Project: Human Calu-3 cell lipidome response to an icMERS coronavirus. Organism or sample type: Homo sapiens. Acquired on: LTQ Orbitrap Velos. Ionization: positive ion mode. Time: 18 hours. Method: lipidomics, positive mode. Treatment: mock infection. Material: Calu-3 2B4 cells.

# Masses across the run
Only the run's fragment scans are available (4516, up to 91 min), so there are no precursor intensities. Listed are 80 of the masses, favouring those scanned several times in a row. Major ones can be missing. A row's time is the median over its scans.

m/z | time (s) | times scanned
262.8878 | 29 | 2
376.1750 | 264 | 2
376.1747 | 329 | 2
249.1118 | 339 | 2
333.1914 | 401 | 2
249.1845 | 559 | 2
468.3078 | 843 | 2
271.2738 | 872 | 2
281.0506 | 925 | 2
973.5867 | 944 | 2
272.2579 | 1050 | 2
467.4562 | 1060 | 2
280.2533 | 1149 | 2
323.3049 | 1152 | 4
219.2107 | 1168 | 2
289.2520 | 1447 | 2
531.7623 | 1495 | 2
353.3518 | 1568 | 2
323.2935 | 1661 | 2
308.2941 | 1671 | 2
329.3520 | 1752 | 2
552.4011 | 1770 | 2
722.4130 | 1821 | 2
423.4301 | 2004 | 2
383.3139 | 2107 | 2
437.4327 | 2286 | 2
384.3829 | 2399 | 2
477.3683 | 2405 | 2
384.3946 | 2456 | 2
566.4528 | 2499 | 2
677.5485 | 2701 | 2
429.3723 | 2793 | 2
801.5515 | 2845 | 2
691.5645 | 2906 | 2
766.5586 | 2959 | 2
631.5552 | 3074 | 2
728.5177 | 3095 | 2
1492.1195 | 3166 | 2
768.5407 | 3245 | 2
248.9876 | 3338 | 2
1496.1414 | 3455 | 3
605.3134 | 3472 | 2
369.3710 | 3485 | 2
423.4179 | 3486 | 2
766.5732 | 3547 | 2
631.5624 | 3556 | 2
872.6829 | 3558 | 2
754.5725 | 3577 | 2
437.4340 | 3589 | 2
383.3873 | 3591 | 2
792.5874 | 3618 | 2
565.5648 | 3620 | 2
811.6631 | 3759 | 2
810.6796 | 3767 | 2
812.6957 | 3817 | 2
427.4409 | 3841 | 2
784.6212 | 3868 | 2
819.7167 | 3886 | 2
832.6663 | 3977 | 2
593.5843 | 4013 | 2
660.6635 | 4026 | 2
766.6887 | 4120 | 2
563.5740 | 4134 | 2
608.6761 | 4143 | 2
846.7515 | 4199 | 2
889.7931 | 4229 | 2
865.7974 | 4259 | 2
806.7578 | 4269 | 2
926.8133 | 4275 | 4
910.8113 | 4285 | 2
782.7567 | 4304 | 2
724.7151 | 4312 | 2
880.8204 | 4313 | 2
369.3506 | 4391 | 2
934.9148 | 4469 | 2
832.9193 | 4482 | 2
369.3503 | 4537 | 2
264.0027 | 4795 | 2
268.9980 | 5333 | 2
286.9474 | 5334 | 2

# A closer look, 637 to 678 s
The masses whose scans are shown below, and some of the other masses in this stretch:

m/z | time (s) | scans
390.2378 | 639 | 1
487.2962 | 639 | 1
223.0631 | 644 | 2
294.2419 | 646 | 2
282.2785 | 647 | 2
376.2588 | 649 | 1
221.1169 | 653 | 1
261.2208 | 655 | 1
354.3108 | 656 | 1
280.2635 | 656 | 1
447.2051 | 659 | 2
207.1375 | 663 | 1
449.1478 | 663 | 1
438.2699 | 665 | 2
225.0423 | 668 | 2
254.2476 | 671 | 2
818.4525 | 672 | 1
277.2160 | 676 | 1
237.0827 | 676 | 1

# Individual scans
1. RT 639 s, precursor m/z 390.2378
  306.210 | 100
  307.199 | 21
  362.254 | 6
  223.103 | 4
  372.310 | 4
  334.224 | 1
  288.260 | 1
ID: Composition C21H32N3O4+; not identified further. A better scan would help confirm this.

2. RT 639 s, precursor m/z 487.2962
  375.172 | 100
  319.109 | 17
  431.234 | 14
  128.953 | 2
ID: Tentatively CC(C)(C)c1cc2c(c(C(C)(C)C)c1)OP(=O)(O)Oc1c(cc(C(C)(C)C)cc1C(C)(C)C)C2 (C29H43O4P, [M+H]+). Class: Organic phosphoric acids and derivatives.
Structure candidates for C29H43O4P [M+H]+, most likely first:
  CC(C)(C)c1cc2c(c(C(C)(C)C)c1)OP(=O)(O)Oc1c(cc(C(C)(C)C)cc1C(C)(C)C)C2 (53%)
  CC(C)(C)c1ccc2c(C(C)(C)C)c1Cc1c(C(C)(C)C)ccc(c1C(C)(C)C)OP(=O)(O)O2 (4%)
  COP1(=O)Oc2c(cc(C(C)(C)C)cc2C(C)(C)C)-c2cc(C(C)(C)C)cc(C(C)(C)C)c2O1 (4%)
  CC(C)(C)c1cc2c(c(C(C)(C)C)c1)Cc1c(cc(C(C)(C)C)cc1C(C)(C)C)OP(=O)(O)O2 (4%)
  not listed (35%)
Annotated peaks:
  m/z 431.234 C25H36O4P+
  m/z 375.172 C21H28O4P+
  m/z 319.109 C17H20O4P+

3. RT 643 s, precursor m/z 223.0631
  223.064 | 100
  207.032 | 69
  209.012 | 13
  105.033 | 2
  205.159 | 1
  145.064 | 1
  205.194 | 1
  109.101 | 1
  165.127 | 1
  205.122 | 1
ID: Likely siloxane background ion.

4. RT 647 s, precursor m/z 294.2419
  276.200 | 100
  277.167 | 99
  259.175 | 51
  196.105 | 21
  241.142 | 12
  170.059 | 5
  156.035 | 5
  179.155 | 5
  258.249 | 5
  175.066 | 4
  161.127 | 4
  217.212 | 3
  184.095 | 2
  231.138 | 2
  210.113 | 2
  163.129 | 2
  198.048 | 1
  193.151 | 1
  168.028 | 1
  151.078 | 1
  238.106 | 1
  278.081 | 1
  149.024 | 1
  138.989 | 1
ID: Composition C18H32NO2+; not identified further. A better scan would help confirm this. Some main peaks are unassigned, so the spectrum may be mixed.

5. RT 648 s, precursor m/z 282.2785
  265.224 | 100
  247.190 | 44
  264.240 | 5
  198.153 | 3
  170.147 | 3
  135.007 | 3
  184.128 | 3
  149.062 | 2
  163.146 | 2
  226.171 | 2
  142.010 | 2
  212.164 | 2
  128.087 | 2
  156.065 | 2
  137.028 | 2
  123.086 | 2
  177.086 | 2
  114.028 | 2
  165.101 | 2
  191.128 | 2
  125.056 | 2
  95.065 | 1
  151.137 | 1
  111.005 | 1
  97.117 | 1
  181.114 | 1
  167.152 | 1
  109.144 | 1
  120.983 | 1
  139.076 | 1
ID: Composition C18H36NO+; not identified further. A better scan would help confirm this. Some main peaks are unassigned, so the spectrum may be mixed.

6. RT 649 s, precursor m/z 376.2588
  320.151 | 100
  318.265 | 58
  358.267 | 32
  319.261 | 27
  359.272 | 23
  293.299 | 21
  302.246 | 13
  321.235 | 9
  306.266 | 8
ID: Composition C21H34N3O3+; not identified further. A better scan would help confirm this.

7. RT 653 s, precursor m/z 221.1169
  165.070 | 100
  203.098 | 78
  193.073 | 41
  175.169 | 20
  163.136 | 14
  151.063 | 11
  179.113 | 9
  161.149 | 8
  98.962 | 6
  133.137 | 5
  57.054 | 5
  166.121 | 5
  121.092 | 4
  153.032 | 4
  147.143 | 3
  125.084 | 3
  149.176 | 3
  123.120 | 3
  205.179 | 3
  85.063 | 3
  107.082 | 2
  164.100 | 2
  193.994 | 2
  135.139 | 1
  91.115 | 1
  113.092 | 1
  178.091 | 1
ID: Tentative composition C13H17O3+. Some main peaks are unassigned, so the spectrum may be mixed.

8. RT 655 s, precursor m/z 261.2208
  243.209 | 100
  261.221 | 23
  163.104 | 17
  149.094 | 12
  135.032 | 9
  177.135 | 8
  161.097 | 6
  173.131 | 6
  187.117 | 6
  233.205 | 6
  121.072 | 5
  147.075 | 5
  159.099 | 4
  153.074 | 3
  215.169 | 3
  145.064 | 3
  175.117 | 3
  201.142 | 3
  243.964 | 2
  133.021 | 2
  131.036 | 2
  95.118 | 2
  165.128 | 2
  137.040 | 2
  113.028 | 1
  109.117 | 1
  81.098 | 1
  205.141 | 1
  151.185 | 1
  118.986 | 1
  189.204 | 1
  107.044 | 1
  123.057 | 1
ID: Tentative composition C18H29O+.
Annotated peaks:
  m/z 261.221 C18H29O+ (precursor)
  m/z 243.209 C18H27+
  m/z 161.097 C11H13O+

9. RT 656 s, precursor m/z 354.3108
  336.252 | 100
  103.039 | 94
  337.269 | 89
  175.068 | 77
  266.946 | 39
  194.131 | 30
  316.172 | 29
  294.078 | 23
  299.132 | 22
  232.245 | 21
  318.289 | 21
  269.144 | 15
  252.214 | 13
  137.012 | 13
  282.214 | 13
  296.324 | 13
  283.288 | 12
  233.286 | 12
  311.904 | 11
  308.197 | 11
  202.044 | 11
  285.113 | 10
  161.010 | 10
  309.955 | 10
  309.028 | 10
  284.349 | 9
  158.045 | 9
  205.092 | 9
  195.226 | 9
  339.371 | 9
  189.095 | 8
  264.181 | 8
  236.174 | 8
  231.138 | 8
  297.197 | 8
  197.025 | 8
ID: Likely siloxane background ion. A better scan would help confirm this.

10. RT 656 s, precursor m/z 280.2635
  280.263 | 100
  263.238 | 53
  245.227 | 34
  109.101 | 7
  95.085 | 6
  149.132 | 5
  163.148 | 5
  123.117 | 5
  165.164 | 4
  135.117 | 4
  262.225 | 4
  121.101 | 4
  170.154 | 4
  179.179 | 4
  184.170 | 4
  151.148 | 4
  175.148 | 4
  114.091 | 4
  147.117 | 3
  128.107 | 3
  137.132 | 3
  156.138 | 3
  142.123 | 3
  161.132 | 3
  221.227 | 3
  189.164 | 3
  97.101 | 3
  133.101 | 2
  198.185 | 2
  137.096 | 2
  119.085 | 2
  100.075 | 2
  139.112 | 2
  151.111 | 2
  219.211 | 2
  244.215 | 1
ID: Composition C18H34NO+; not identified further. Class: Fatty Acyls.
Annotated peaks:
  m/z 280.263 C18H34NO+ (precursor)
  m/z 263.238 C18H31O+
  m/z 245.227 C18H29+
  m/z 184.170 C11H22NO+
  m/z 179.179 C13H23+
  m/z 170.154 C10H20NO+
  m/z 165.164 C12H21+
  m/z 163.148 C12H19+
  m/z 156.138 C9H18NO+
  m/z 151.148 C11H19+
  m/z 149.132 C11H17+
  m/z 147.117 C11H15+
  m/z 142.123 C8H16NO+
  m/z 137.132 C10H17+
  m/z 135.117 C10H15+
  m/z 133.101 C10H13+
  m/z 128.107 C7H14NO+
  m/z 123.117 C9H15+
  m/z 121.101 C9H13+
  m/z 114.091 C6H12NO+
  m/z 109.101 C8H13+
  m/z 97.101 C7H13+
  m/z 95.085 C7H11+

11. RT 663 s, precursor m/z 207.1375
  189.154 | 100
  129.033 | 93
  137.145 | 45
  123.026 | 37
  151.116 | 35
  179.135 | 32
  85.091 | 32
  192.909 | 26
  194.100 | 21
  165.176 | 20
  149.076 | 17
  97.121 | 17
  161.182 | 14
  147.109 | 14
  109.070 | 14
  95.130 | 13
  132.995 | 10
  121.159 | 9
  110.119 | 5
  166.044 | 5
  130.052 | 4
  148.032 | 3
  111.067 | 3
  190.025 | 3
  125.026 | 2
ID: Composition C13H19O2+; not identified further. A better scan would help confirm this.

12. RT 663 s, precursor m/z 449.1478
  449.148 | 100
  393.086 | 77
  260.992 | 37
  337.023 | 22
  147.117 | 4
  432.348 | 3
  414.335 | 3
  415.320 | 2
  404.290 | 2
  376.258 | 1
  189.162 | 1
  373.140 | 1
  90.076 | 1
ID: Precursor loses C4H8 to 393.086. By mass alone: 147.117 C11H15+. Formula candidates: C20H25N4O6S+, score 0.44.

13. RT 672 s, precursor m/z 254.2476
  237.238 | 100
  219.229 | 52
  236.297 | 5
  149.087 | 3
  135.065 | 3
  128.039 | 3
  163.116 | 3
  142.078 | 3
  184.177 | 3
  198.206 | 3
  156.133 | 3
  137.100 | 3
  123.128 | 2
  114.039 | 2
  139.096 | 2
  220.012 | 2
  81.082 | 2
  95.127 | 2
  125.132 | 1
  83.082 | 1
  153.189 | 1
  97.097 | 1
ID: Composition C16H32NO+; not identified further. A better scan would help confirm this. Some main peaks are unassigned, so the spectrum may be mixed.

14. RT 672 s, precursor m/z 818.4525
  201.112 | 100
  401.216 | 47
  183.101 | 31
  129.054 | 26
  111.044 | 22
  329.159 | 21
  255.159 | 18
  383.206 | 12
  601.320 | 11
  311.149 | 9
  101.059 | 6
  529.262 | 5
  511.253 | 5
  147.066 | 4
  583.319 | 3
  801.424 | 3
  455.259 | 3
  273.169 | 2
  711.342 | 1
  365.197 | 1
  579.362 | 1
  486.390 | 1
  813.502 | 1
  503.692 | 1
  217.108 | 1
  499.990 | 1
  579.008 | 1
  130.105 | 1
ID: Tentatively O=C1CCCCC(=O)OCCCCOC(=O)CCCCC(=O)OCCCCOC(=O)CCCCC(=O)OCCCCOC(=O)CCCCC(=O)OCCCCO1 (C40H64O16, [M+NH4]+).
Structure candidates for C40H64O16 [M+NH4]+, most likely first:
  O=C1CCCCC(=O)OCCCCOC(=O)CCCCC(=O)OCCCCOC(=O)CCCCC(=O)OCCCCOC(=O)CCCCC(=O)OCCCCO1 (61%)
  not listed (39%)
Annotated peaks:
  m/z 601.320 C30H49O12+
  m/z 529.262 C26H41O11+
  m/z 511.253 C26H39O10+
  m/z 401.216 C20H33O8+
  m/z 383.206 C20H31O7+
  m/z 329.159 C16H25O7+
  m/z 311.149 C16H23O6+
  m/z 255.159 C14H23O4+
  m/z 201.112 C10H17O4+
  m/z 183.101 C10H15O3+
  m/z 129.054 C6H9O3+
  m/z 111.044 C6H7O2+
  m/z 101.059 C5H9O2+

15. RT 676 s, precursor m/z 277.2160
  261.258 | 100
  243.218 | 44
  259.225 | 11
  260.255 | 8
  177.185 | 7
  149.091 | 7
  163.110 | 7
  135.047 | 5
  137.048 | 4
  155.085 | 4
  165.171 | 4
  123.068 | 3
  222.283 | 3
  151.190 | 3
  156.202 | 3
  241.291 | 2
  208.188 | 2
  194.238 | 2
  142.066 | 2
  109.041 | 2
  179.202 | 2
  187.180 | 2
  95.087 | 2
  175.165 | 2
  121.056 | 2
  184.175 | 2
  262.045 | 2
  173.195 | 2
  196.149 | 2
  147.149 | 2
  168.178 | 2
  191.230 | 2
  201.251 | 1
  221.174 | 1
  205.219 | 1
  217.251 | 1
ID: Tentative composition C18H29O2+. A better scan would help confirm this. Some main peaks are unassigned, so the spectrum may be mixed.

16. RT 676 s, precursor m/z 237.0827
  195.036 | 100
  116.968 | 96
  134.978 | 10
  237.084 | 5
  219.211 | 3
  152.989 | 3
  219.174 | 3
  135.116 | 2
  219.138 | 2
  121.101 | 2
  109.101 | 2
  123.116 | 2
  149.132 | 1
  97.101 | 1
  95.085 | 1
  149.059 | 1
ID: Likely inorganic or metal-containing ion.

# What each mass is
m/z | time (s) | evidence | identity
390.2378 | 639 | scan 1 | probably C21H32N3O4+
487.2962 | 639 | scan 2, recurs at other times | tentatively CC(C)(C)c1cc2c(c(C(C)(C)C)c1)OP(=O)(O)Oc1c(cc(C(C)(C)C)cc1C(C)(C)C)C2, C29H43O4P [M+H]+, usually a lab contaminant (perhaps background, or a peak's tail)
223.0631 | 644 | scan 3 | probably a siloxane background ion
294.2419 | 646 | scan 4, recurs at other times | probably C18H32NO2+ (the spectrum may be mixed) (perhaps background, or a peak's tail)
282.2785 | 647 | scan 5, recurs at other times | probably C18H36NO+ (the spectrum may be mixed) (perhaps background, or a peak's tail)
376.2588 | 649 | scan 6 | probably C21H34N3O3+
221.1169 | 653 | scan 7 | tentatively C13H17O3+ (the spectrum may be mixed)
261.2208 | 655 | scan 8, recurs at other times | tentatively C18H29O+ (perhaps background, or a peak's tail)
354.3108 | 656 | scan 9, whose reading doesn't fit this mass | unlabelled
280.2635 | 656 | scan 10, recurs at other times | C18H34NO+ (perhaps background, or a peak's tail)
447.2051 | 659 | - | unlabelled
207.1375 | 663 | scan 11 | probably C13H19O2+
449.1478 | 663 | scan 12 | unlabelled
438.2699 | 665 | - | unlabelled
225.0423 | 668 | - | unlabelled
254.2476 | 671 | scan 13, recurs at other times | probably C16H32NO+ (the spectrum may be mixed) (perhaps background, or a peak's tail)
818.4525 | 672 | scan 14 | tentatively O=C1CCCCC(=O)OCCCCOC(=O)CCCCC(=O)OCCCCOC(=O)CCCCC(=O)OCCCCOC(=O)CCCCC(=O)OCCCCO1, C40H64O16 [M+NH4]+, usually a lab contaminant
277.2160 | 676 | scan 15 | tentatively C18H29O2+ (the spectrum may be mixed)
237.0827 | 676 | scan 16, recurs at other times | probably an inorganic or metal-containing ion (perhaps background, or a peak's tail)